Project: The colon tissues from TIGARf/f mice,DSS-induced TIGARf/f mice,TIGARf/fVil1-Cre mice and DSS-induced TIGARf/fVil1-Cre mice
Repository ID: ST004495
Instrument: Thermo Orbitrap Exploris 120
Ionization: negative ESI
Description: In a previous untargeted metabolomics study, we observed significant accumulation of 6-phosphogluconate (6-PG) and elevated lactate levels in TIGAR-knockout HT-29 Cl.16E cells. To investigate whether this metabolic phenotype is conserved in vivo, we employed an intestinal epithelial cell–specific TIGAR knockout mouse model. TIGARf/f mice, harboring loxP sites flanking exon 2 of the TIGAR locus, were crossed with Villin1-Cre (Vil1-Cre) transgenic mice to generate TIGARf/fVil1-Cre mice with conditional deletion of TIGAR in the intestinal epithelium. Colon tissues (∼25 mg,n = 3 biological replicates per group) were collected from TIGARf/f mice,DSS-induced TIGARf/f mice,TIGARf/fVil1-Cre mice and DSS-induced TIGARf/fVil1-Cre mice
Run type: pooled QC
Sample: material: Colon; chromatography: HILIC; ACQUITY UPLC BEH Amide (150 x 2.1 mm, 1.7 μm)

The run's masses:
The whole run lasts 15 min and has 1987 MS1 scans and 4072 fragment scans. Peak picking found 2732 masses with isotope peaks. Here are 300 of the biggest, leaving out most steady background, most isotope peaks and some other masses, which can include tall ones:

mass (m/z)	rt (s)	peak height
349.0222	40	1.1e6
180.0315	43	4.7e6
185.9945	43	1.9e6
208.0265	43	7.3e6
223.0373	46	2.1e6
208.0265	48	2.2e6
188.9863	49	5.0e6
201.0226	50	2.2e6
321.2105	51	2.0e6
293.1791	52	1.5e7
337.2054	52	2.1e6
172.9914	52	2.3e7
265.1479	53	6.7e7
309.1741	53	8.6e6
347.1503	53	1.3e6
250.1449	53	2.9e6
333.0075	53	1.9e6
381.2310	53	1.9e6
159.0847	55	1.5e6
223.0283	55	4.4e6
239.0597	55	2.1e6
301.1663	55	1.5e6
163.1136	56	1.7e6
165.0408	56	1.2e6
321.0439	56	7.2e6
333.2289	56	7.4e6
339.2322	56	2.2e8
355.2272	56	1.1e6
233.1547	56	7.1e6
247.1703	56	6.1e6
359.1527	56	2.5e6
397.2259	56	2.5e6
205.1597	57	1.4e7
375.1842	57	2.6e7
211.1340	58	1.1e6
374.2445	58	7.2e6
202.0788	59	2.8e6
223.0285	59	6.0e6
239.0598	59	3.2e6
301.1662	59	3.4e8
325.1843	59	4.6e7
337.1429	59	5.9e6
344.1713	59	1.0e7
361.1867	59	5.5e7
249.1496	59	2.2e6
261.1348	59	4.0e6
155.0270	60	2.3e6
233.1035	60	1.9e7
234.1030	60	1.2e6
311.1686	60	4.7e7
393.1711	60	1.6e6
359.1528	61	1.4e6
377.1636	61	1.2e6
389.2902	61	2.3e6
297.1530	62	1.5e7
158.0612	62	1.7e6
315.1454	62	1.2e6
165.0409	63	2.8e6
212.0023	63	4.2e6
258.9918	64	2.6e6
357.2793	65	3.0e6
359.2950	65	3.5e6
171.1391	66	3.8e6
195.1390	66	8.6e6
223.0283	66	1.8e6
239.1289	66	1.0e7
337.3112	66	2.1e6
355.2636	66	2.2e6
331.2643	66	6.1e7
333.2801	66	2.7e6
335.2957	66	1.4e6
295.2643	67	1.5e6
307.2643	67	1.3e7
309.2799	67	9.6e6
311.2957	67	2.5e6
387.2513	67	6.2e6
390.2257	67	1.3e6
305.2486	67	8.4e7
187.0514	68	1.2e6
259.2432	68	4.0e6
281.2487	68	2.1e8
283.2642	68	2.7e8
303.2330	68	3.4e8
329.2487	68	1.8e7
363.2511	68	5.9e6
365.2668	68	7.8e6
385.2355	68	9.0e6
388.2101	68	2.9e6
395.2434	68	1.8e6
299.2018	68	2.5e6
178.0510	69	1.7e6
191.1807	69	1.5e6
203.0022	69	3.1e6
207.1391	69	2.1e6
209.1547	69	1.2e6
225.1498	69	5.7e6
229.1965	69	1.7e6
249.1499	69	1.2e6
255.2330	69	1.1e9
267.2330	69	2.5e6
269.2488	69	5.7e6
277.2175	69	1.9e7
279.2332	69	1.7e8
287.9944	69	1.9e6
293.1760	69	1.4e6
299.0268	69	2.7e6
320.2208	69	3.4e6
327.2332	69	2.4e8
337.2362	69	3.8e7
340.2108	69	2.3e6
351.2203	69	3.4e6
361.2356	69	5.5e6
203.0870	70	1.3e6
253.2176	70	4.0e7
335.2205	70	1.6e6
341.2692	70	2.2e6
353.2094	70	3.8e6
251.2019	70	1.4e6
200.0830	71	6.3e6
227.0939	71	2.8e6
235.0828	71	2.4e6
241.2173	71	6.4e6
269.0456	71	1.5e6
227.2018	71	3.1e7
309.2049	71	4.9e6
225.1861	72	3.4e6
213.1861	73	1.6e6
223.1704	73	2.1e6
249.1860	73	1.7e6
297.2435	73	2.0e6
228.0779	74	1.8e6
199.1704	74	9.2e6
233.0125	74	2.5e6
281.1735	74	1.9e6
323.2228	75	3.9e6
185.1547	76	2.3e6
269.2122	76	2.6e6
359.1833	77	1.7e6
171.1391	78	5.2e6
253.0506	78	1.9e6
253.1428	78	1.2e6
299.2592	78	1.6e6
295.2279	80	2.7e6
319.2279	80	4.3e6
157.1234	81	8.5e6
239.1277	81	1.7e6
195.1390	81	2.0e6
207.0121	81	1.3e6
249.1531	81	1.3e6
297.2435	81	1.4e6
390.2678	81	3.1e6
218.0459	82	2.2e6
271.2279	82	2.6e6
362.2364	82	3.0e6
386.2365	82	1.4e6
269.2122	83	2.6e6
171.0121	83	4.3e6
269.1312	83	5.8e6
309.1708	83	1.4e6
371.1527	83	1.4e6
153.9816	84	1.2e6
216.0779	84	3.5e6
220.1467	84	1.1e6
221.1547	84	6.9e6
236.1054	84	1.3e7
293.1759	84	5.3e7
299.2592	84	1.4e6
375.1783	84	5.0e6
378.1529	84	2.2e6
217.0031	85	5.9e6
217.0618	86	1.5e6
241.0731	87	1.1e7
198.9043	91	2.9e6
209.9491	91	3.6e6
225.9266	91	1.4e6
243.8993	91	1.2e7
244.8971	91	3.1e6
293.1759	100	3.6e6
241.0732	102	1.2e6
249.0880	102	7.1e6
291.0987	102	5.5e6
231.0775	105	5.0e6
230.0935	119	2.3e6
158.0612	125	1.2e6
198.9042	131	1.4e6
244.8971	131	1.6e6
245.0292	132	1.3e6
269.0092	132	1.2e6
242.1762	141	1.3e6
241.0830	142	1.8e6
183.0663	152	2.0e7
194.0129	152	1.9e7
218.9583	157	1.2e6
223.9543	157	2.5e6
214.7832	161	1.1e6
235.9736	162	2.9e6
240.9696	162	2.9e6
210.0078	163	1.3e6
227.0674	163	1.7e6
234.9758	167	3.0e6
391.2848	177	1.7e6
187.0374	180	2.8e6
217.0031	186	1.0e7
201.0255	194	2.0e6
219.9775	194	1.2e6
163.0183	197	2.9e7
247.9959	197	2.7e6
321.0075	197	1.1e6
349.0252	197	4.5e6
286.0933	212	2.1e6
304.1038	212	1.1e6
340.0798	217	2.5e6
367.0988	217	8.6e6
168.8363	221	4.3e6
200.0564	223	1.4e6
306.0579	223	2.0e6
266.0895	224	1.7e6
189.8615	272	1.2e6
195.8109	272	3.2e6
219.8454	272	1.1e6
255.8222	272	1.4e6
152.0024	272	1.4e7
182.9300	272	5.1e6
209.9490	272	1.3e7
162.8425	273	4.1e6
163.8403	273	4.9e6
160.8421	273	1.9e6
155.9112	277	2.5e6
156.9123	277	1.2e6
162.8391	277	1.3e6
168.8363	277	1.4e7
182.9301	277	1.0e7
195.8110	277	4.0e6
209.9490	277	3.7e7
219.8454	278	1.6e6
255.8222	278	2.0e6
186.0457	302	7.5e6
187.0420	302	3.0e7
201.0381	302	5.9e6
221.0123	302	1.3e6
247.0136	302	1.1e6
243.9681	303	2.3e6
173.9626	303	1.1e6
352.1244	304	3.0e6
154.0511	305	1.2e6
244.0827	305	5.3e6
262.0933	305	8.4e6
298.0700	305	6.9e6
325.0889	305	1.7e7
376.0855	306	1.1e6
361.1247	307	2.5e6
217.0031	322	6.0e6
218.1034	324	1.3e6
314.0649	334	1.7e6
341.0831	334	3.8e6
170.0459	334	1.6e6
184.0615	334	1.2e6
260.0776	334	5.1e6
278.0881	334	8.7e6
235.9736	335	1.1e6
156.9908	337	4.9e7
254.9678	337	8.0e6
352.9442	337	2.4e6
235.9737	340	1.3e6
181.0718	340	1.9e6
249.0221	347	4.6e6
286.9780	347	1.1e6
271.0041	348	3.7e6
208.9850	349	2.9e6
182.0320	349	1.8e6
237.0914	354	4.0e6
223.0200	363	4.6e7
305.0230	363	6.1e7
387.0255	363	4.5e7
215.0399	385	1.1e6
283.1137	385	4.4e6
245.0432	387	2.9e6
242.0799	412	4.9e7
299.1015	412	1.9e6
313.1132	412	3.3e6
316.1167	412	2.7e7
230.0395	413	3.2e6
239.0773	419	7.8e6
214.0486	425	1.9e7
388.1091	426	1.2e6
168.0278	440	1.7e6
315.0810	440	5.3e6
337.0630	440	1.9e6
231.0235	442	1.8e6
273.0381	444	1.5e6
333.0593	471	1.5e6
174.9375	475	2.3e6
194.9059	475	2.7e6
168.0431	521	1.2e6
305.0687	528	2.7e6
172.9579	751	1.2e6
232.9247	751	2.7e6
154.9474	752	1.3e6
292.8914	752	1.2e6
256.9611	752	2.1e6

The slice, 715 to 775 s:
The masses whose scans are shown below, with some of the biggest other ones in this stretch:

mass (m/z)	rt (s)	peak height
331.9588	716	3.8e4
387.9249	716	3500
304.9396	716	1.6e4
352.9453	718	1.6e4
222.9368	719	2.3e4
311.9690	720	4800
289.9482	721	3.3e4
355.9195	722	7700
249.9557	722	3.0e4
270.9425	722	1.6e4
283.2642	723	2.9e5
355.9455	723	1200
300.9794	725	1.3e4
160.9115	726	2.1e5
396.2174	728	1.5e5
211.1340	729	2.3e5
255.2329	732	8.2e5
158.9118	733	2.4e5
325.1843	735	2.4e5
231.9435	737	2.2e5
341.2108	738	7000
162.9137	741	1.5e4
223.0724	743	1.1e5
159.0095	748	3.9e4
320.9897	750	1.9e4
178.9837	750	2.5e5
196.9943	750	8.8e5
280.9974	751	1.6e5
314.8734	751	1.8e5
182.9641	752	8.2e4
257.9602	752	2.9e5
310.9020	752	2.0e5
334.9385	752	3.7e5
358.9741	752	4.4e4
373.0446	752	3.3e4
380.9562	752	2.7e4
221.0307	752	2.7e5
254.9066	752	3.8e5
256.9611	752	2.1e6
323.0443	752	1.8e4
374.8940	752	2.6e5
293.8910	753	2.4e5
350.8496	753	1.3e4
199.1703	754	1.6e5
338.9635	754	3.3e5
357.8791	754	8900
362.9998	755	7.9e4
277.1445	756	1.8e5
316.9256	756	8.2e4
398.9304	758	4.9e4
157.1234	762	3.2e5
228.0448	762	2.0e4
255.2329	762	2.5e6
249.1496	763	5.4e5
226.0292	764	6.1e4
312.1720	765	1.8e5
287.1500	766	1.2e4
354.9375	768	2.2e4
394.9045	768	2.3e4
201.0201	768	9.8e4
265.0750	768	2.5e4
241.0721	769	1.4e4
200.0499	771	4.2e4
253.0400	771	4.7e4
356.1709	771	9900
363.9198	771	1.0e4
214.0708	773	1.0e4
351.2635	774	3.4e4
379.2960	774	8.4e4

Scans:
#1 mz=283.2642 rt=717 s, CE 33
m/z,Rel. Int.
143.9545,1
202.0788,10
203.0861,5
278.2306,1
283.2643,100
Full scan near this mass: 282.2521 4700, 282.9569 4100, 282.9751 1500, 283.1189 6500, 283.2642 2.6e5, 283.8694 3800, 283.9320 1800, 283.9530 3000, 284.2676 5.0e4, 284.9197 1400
Ion formula C18H35O2-; adduct and structure open.

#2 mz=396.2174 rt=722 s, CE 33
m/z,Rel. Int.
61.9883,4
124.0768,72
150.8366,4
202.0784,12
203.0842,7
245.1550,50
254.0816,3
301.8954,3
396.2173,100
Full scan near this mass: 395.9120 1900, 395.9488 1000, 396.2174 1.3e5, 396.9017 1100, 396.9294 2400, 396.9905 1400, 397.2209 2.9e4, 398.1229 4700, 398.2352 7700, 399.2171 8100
Low-mass fragments fit 124.0768 C7H10NO-. Formula candidates: C24H30NO4- 0.69. The first would be C24H31NO4 as [M-H]-. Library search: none.

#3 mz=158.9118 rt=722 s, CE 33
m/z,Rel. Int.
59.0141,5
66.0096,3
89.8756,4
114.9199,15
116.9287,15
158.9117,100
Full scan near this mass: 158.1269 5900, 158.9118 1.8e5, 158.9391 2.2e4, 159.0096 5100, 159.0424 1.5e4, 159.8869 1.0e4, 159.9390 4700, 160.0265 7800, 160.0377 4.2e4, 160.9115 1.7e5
Likely inorganic or metal-containing ion.

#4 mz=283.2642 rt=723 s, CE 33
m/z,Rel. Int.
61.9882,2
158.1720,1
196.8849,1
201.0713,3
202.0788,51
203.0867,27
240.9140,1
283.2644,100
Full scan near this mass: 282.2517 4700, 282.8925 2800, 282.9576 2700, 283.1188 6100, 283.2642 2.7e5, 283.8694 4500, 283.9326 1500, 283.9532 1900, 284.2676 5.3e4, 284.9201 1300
Ion formula C18H35O2-; adduct and structure open.

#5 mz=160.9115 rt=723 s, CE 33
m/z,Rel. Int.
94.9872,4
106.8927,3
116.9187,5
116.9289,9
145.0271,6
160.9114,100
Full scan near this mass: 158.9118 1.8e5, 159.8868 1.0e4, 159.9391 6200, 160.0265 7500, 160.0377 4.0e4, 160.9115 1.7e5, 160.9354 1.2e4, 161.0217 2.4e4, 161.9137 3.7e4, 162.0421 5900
Likely inorganic or metal-containing ion.

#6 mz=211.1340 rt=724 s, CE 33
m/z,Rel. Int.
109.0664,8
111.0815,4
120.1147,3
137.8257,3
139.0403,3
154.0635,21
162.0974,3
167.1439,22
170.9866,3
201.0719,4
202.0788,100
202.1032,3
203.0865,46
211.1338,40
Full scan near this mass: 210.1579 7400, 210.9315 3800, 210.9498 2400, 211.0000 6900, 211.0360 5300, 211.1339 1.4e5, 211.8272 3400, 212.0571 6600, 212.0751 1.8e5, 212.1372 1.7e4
Mass differences fit CO2 to 167.1439. C12H19O3-; most likely C12H20O3 as [M-H]-. No structure assigned. Some main peaks are unassigned, so the spectrum may be mixed.

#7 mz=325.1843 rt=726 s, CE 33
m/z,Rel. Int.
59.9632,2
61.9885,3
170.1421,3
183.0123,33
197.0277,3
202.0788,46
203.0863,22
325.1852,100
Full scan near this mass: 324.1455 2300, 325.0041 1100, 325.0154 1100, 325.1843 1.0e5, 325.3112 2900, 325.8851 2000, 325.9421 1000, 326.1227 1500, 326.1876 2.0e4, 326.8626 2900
Tentative composition C18H29O3S-. A better scan would help confirm this.

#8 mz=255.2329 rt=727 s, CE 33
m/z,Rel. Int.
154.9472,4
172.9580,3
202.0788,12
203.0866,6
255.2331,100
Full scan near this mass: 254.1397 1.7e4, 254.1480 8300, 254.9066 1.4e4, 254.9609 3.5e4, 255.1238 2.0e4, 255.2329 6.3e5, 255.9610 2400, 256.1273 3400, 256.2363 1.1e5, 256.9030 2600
C16H31O2-; most likely C16H32O2 as [M-H]-. No structure assigned.

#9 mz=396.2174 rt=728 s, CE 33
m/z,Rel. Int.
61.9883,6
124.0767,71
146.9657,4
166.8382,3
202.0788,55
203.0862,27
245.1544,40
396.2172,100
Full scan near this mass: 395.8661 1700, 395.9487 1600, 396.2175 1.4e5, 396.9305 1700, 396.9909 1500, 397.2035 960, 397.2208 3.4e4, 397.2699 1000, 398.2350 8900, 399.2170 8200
Low-mass fragments fit 124.0767 C7H10NO-. Formula candidates: C24H30NO4- 0.65. The first would be C24H31NO4 as [M-H]-. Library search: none.

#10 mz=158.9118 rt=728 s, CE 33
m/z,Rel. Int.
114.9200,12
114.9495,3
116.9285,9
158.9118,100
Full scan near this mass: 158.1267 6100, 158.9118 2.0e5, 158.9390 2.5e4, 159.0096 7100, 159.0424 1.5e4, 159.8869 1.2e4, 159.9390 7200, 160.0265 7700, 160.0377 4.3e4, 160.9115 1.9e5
Likely inorganic or metal-containing ion.

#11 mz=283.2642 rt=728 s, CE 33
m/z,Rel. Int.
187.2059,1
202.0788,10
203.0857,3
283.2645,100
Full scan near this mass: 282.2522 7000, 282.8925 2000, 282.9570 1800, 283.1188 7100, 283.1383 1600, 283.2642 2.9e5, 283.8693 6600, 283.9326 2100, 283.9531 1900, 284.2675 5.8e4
C18H35O2-; most likely C18H36O2 as [M-H]-. No structure assigned.

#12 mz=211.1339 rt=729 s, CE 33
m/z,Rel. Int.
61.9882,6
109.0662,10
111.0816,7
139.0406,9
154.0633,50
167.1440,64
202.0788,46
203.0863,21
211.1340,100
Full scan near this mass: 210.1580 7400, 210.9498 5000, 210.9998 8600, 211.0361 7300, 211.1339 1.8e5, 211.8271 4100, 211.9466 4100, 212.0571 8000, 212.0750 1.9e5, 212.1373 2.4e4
Ion formula C12H19O3-; adduct and structure open.

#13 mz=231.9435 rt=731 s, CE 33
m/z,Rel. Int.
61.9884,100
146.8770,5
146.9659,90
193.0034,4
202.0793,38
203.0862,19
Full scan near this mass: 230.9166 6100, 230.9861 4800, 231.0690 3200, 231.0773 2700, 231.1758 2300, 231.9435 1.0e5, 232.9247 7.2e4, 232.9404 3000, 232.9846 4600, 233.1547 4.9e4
Probably not a sample metabolite as such: salt cluster ion, N3O9Na2-.

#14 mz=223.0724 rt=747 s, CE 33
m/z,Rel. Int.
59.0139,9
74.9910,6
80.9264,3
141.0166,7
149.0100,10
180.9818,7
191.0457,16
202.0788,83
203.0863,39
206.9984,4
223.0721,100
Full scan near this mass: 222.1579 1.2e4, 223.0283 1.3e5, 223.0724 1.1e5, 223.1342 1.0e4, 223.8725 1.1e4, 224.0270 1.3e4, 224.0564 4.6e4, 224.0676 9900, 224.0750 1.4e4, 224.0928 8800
Low-mass fragments fit 59.0139 C2H3O2-. No formula scored well. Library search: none. The spectrum may be mixed.

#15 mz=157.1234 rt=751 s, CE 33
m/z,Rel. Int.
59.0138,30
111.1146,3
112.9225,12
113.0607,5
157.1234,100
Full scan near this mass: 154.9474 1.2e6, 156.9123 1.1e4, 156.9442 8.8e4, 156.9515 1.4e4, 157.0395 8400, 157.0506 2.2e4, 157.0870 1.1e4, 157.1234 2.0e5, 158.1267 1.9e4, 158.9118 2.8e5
C9H17O2-; most likely C9H18O2 as [M-H]-. No structure assigned.

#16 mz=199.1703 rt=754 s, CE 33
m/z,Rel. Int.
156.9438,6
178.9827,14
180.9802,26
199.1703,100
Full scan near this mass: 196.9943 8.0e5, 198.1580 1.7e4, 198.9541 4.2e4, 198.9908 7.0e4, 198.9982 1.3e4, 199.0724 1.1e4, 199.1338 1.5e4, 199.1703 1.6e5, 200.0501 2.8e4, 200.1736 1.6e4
Ion formula C12H23O2-; adduct and structure open. The spectrum may be mixed.

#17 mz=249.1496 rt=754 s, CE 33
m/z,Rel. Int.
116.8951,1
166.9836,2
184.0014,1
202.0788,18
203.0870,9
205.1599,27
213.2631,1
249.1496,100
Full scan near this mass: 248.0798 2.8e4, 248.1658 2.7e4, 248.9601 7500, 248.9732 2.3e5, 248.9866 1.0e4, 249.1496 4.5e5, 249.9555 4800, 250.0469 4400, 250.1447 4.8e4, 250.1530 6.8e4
C15H21O3-; most likely C15H22O3 as [M-H]-. No structure assigned.
Chance of each structure for C15H22O3 [M-H]-:
3,5-Di-Tert-Butyl-4-Hydroxybenzoic Acid, CC(C)(C)c1cc(C(=O)O)cc(C(C)(C)C)c1O 0.15
3,5-ditert-butyl-2-hydroxybenzoic acid, CC(C)(C)c1cc(C(=O)O)c(O)c(C(C)(C)C)c1 0.03
none of these 0.82

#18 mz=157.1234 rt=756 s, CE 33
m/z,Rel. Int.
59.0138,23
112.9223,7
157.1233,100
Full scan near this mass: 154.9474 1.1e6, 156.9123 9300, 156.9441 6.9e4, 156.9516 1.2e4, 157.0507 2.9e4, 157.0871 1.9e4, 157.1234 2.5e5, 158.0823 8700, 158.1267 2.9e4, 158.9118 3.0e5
C9H17O2-; most likely C9H18O2 as [M-H]-. No structure assigned.
Chance of each structure for C9H18O2 [M-H]-:
3-ethyl-3,4-dimethylpentanoic acid, CCC(C)(CC(=O)O)C(C)C 0.04
3,5,5-trimethyl-hexanoic acid, CC(CC(=O)O)CC(C)(C)C 0.04
Heptyl acetate, CCCCCCCOC(C)=O 0.04
none of these 0.88

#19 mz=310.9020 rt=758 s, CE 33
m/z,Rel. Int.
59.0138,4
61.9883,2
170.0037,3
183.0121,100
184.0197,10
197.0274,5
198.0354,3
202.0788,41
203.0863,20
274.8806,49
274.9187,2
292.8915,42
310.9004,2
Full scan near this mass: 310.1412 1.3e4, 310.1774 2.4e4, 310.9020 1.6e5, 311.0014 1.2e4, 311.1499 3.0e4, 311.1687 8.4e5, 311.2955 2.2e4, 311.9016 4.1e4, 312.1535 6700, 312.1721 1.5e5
Mass differences fit H2O to 292.8915, 2 H2O to 274.8806. No formula scored well. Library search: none. The spectrum may be mixed.

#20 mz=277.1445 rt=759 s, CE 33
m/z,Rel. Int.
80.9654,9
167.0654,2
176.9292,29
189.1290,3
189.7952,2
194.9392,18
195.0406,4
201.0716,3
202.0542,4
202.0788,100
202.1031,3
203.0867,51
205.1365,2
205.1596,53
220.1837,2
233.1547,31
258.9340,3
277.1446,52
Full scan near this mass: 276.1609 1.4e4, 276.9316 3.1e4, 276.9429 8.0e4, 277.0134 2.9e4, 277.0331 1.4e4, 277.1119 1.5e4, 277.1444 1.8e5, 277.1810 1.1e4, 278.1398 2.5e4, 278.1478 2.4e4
Mass differences fit CO2 to 233.1547. Ion formula C16H21O4-; adduct and structure open. The spectrum may be mixed.

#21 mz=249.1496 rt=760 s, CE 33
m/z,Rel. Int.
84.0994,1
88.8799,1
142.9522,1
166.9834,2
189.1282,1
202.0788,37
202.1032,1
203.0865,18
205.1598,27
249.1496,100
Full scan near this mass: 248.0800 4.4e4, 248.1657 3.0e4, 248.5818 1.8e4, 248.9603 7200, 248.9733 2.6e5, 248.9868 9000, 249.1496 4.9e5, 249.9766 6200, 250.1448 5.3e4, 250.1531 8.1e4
Mass differences fit CO2 to 205.1598. C15H21O3-; most likely C15H22O3 as [M-H]-. No structure assigned.

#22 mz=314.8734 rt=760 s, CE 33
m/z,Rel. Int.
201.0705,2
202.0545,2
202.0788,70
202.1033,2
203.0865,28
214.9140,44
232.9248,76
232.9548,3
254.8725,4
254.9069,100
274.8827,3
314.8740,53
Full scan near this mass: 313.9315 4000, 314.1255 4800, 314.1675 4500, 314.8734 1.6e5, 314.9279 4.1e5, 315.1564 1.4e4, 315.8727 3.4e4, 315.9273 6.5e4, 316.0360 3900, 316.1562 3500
Likely inorganic or metal-containing ion. The spectrum may be mixed.

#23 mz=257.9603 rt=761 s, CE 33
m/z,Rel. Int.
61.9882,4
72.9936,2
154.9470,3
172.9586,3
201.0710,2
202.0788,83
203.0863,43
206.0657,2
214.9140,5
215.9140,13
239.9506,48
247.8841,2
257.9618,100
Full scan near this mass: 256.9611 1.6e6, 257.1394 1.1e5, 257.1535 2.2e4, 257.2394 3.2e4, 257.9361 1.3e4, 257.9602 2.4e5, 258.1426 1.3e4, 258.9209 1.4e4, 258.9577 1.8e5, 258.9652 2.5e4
Mass differences fit H2O to 239.9506, C3H6 to 215.9140. No formula scored well. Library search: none.

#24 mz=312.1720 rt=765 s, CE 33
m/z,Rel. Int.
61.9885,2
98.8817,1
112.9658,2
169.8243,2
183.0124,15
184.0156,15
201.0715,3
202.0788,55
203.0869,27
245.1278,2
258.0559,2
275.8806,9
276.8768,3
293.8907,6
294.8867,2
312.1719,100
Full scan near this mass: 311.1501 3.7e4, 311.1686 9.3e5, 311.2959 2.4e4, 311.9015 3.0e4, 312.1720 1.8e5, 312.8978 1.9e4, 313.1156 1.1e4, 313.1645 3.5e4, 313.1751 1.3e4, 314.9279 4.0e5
Ion formula C17H27O3S-; adduct and structure open. What was isolated is the M+1 isotope of that ion.

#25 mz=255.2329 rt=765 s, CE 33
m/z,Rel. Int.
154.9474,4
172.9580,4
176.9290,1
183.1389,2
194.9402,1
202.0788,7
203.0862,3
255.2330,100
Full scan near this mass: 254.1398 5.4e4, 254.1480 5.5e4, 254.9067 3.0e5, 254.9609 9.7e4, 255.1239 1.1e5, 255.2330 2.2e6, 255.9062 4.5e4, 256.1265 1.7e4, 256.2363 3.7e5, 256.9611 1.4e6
C16H31O2-; most likely C16H32O2 as [M-H]-. No structure assigned.

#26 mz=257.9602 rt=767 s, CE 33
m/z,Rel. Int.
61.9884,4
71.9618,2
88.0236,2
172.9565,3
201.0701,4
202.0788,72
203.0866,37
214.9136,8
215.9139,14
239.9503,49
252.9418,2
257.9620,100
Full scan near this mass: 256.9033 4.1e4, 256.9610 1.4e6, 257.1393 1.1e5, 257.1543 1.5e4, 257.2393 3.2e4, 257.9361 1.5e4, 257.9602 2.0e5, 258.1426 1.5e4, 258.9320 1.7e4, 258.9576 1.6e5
Mass differences fit H2O to 239.9503, C3H6 to 215.9139. No formula scored well. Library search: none.

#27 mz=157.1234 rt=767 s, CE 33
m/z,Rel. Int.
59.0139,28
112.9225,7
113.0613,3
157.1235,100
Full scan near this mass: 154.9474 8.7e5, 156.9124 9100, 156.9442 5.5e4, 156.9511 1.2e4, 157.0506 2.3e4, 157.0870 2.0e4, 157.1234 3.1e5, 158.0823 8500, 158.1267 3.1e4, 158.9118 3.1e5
C9H17O2-; most likely C9H18O2 as [M-H]-. No structure assigned.

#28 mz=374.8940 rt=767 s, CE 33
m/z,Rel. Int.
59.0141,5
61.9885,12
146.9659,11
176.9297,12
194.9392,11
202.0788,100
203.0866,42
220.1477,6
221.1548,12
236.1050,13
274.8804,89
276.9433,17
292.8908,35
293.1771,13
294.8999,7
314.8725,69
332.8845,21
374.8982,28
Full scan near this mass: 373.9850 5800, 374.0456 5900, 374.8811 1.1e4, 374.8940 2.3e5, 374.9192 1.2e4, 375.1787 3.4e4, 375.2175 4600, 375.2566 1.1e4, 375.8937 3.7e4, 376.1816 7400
Mass differences fit C2H2O to 332.8845, C2H4O2 to 314.8725. No formula scored well. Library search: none.

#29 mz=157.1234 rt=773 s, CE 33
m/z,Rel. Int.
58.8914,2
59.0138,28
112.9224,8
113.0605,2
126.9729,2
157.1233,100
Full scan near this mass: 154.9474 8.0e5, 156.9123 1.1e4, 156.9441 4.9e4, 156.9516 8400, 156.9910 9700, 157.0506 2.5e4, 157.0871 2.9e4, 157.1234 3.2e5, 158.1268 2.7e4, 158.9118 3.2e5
C9H17O2-; most likely C9H18O2 as [M-H]-. No structure assigned.

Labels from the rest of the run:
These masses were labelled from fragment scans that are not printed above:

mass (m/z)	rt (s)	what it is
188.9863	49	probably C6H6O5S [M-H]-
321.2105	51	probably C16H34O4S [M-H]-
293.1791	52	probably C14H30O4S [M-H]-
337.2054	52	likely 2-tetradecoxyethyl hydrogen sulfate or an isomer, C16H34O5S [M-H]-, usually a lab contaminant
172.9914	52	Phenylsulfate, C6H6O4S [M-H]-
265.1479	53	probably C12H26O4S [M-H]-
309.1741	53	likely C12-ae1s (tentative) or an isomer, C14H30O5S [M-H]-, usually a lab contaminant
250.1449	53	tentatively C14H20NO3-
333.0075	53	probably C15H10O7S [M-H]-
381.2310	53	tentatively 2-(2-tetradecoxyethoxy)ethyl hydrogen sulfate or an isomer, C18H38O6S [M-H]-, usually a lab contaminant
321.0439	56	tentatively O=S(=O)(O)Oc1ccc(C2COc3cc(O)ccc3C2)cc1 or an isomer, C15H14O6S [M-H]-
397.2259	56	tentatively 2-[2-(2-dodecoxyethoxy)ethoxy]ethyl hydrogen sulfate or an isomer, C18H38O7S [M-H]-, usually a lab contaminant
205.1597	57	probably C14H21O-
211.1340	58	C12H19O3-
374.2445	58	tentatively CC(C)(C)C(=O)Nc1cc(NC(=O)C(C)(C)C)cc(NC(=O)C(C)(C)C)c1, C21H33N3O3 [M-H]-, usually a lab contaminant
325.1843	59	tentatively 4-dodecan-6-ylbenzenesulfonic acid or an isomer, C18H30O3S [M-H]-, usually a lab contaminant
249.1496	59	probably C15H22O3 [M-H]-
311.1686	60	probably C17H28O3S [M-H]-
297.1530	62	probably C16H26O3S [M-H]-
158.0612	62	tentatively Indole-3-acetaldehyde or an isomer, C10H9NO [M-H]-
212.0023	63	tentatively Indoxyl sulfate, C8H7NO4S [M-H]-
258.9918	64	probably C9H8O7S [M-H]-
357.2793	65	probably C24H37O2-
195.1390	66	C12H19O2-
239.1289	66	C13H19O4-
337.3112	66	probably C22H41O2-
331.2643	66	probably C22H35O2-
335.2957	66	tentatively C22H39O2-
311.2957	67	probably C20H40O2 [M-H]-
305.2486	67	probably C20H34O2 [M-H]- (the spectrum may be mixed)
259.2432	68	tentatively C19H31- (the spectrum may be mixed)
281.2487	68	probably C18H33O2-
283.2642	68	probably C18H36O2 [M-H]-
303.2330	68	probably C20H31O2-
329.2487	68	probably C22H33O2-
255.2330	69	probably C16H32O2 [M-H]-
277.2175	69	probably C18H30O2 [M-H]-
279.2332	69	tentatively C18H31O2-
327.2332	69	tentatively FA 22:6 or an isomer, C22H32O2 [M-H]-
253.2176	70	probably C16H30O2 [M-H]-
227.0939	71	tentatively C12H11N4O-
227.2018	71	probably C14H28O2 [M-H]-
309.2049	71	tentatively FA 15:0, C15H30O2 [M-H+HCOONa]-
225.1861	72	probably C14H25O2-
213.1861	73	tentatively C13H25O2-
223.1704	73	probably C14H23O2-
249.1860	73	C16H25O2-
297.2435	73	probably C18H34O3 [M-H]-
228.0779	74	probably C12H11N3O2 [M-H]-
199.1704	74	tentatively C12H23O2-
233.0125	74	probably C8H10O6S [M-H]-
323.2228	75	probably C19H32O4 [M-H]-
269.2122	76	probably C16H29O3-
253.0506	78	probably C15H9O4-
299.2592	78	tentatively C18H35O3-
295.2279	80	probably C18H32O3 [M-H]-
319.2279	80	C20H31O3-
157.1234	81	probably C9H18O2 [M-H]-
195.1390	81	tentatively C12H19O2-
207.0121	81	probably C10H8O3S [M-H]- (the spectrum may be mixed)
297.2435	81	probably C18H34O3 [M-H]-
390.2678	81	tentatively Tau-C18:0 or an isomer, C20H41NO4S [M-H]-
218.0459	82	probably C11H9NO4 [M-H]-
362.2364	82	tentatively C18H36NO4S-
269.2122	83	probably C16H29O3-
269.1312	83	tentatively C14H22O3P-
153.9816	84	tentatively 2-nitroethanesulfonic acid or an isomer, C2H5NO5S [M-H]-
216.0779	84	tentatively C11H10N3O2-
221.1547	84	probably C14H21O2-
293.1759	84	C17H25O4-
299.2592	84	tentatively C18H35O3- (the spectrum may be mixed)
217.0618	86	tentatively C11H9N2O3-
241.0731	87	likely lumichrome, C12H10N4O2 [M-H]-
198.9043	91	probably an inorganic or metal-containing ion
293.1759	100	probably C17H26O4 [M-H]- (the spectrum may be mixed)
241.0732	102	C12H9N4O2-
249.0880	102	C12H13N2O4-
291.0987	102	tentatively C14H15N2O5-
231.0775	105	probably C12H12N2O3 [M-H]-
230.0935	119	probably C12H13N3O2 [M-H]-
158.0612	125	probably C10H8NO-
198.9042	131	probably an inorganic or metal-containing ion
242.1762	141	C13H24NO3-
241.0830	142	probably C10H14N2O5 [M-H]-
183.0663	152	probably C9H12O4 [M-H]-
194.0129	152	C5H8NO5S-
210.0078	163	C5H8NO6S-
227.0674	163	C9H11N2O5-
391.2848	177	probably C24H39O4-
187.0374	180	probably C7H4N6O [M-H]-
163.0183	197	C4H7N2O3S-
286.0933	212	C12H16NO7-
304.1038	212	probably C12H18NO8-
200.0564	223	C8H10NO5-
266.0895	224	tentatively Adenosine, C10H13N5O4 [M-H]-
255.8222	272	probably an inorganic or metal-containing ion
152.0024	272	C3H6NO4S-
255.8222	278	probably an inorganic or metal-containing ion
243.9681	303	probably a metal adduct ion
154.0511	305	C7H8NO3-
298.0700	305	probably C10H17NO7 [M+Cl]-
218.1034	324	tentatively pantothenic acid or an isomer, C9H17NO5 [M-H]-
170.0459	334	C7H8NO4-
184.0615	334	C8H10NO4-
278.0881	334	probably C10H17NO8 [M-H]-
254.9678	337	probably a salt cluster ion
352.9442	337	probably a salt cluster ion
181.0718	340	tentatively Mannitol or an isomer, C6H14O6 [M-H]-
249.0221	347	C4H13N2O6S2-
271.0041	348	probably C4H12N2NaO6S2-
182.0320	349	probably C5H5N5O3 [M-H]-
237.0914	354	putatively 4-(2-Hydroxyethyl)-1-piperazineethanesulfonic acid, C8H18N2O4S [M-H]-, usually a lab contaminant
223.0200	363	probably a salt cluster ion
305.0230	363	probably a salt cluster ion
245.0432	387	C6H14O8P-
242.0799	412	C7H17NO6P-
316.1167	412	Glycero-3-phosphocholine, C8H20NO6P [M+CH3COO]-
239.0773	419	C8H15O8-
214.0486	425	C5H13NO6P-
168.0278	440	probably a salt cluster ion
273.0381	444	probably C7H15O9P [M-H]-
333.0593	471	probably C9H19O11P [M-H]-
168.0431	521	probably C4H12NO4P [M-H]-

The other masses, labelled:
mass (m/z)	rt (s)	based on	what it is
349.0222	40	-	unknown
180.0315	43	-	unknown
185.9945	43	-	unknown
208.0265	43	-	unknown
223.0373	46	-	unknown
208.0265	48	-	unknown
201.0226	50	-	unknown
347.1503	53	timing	probably [M-H+CH3COONa]- of the molecule that gives 265.1479 (C12H26O4S)
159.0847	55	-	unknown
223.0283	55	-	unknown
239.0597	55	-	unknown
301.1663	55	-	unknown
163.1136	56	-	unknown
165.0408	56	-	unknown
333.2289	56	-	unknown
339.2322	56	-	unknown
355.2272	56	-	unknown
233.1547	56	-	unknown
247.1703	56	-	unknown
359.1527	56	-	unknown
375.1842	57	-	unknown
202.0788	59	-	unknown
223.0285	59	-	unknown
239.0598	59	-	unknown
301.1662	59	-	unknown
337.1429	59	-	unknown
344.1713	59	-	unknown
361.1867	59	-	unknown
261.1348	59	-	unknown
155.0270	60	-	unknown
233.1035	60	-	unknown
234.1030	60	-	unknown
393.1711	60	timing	probably [M-H+HCOONa]- of the molecule that gives 325.1843 (tentatively 4-dodecan-6-ylbenzenesulfonic acid or an isomer), usually a lab contaminant
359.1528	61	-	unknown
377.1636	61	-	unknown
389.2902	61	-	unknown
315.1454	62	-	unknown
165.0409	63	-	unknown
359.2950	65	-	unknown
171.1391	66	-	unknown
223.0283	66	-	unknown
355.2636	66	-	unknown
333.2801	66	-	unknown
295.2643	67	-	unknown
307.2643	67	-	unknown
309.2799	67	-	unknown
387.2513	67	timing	probably [M-H+CH3COONa]- of the molecule that gives 305.2486 (C20H34O2)
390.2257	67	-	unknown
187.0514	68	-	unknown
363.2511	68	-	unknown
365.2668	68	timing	probably [M-H+CH3COONa]- of the molecule that gives 283.2642 (C18H36O2)
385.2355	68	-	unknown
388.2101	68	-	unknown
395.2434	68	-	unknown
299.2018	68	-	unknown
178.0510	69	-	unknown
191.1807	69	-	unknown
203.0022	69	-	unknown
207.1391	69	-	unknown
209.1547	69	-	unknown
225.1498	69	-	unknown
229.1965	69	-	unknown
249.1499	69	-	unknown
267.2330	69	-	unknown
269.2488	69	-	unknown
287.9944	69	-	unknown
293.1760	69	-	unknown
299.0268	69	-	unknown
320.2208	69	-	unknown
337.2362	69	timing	probably [M-H+CH3COONa]- of the molecule that gives 255.2330 (C16H32O2)
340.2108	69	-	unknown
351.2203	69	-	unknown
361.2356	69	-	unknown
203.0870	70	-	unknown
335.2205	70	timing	probably [M-H+CH3COONa]- of the molecule that gives 253.2176 (C16H30O2)
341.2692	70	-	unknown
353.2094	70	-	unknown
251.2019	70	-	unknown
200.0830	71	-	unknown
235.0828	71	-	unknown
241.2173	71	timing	probably [M-H]- of the molecule that gives 309.2049 (tentatively FA 15:0)
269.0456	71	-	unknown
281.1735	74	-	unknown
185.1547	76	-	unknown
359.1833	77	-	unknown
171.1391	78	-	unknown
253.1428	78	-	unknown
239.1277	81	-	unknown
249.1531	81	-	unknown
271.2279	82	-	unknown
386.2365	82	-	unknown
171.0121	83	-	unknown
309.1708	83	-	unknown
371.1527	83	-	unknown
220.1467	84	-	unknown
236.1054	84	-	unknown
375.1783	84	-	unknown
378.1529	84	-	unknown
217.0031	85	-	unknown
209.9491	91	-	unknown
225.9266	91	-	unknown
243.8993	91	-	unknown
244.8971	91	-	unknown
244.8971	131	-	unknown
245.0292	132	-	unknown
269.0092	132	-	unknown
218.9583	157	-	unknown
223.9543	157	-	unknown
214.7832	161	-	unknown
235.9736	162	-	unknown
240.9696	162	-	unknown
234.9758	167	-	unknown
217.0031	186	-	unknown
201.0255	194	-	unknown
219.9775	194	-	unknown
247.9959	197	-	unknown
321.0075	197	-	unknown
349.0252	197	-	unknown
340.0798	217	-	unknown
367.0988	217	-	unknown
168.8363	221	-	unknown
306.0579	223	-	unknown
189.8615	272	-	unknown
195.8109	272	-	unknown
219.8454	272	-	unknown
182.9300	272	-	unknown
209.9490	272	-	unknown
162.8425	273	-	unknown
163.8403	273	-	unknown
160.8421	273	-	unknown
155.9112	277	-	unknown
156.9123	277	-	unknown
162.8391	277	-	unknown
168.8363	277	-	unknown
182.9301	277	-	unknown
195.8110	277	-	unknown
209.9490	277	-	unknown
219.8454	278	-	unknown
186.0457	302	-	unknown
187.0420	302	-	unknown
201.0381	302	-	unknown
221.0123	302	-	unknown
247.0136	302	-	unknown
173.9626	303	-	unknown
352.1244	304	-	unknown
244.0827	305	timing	probably [M-H-H2O]- of the molecule that gives 298.0700 (C10H17NO7)
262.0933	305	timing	probably [M-H]- of the molecule that gives 298.0700 (C10H17NO7)
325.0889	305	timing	probably [M+NO3]- of the molecule that gives 298.0700 (C10H17NO7)
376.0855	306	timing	probably [M+CF3COO]- of the molecule that gives 298.0700 (C10H17NO7)
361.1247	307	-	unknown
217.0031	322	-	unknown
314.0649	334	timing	probably [M+Cl]- of the molecule that gives 278.0881 (C10H17NO8)
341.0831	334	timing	probably [M+NO3]- of the molecule that gives 278.0881 (C10H17NO8)
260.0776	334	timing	probably [M-H-H2O]- of the molecule that gives 278.0881 (C10H17NO8)
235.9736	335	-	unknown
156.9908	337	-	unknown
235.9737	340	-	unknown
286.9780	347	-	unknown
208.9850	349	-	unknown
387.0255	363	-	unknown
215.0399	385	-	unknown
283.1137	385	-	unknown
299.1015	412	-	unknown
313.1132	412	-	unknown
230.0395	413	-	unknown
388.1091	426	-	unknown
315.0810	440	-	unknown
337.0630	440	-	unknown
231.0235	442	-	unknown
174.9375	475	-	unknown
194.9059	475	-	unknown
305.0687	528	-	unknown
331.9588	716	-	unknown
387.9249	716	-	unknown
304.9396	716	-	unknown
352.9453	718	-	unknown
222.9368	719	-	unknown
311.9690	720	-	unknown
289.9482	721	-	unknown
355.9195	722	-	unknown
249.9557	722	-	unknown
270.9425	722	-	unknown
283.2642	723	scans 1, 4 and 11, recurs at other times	probably C18H36O2 [M-H]- (perhaps background, or a peak's tail)
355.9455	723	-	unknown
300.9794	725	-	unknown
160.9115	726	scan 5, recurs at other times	probably an inorganic or metal-containing ion (perhaps background, or a peak's tail)
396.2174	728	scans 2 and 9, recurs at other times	unknown (perhaps background, or a peak's tail)
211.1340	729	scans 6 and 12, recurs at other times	probably C12H20O3 [M-H]- (the spectrum may be mixed) (perhaps background, or a peak's tail)
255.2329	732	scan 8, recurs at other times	probably C16H32O2 [M-H]- (perhaps background, or a peak's tail)
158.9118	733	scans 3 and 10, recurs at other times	probably an inorganic or metal-containing ion (perhaps background, or a peak's tail)
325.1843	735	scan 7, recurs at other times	tentatively C18H29O3S- (perhaps background, or a peak's tail)
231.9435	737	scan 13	probably a salt cluster ion
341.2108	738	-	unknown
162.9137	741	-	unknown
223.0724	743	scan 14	unknown
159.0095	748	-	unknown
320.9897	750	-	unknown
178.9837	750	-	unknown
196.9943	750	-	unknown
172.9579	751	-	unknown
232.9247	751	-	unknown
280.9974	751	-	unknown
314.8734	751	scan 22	probably an inorganic or metal-containing ion
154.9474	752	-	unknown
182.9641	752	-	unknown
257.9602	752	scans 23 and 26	unknown
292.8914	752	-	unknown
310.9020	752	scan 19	unknown
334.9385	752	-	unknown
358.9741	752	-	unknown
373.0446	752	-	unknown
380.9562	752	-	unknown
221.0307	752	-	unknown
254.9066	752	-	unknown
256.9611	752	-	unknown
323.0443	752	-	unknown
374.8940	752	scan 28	unknown
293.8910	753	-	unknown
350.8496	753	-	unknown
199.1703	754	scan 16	probably C12H23O2- (the spectrum may be mixed)
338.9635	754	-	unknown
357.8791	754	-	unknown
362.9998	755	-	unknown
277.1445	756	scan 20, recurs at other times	probably C16H21O4- (the spectrum may be mixed) (perhaps background, or a peak's tail)
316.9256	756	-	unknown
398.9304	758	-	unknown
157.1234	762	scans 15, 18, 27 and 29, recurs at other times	probably C9H18O2 [M-H]- (perhaps background, or a peak's tail)
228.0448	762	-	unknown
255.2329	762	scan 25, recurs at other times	probably C16H32O2 [M-H]- (perhaps background, or a peak's tail)
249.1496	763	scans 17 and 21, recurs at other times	probably C15H22O3 [M-H]- (perhaps background, or a peak's tail)
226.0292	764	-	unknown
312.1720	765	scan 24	perhaps an isotope peak of C17H27O3S-
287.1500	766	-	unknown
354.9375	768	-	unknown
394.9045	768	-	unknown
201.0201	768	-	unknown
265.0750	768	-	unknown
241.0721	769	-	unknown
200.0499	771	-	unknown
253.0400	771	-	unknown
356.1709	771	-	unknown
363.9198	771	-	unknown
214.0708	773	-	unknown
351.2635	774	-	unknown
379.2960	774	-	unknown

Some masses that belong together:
- At 53 s, 2 masses probably come from one molecule, C12H26O4S: 265.1479 [M-H]- and 347.1503 [M-H+CH3COONa]-.
- At 59 s, 2 masses probably come from one molecule, tentatively 4-dodecan-6-ylbenzenesulfonic acid or an isomer (C18H30O3S), usually a lab contaminant: 325.1843 [M-H]- and 393.1711 [M-H+HCOONa]-.
- At 67 s, 2 masses probably come from one molecule, C20H34O2: 305.2486 [M-H]- and 387.2513 [M-H+CH3COONa]-.
- At 68 s, 2 masses probably come from one molecule, C18H36O2: 283.2642 [M-H]- and 365.2668 [M-H+CH3COONa]-.
- At 69 s, 2 masses probably come from one molecule, C16H32O2: 255.2330 [M-H]- and 337.2362 [M-H+CH3COONa]-.
- At 70 s, 2 masses probably come from one molecule, C16H30O2: 253.2176 [M-H]- and 335.2205 [M-H+CH3COONa]-.
- At 71 s, 2 masses probably come from one molecule, tentatively FA 15:0 (C15H30O2): 309.2049 [M-H+HCOONa]- and 241.2173 [M-H]-.
- At 305 s, 5 masses probably come from one molecule, C10H17NO7: 298.0700 [M+Cl]-, 262.0933 [M-H]-, 325.0889 [M+NO3]-, 376.0855 [M+CF3COO]- and 244.0827 [M-H-H2O]-.
- At 334 s, 4 masses probably come from one molecule, C10H17NO8: 278.0881 [M-H]-, 314.0649 [M+Cl]-, 341.0831 [M+NO3]- and 260.0776 [M-H-H2O]-.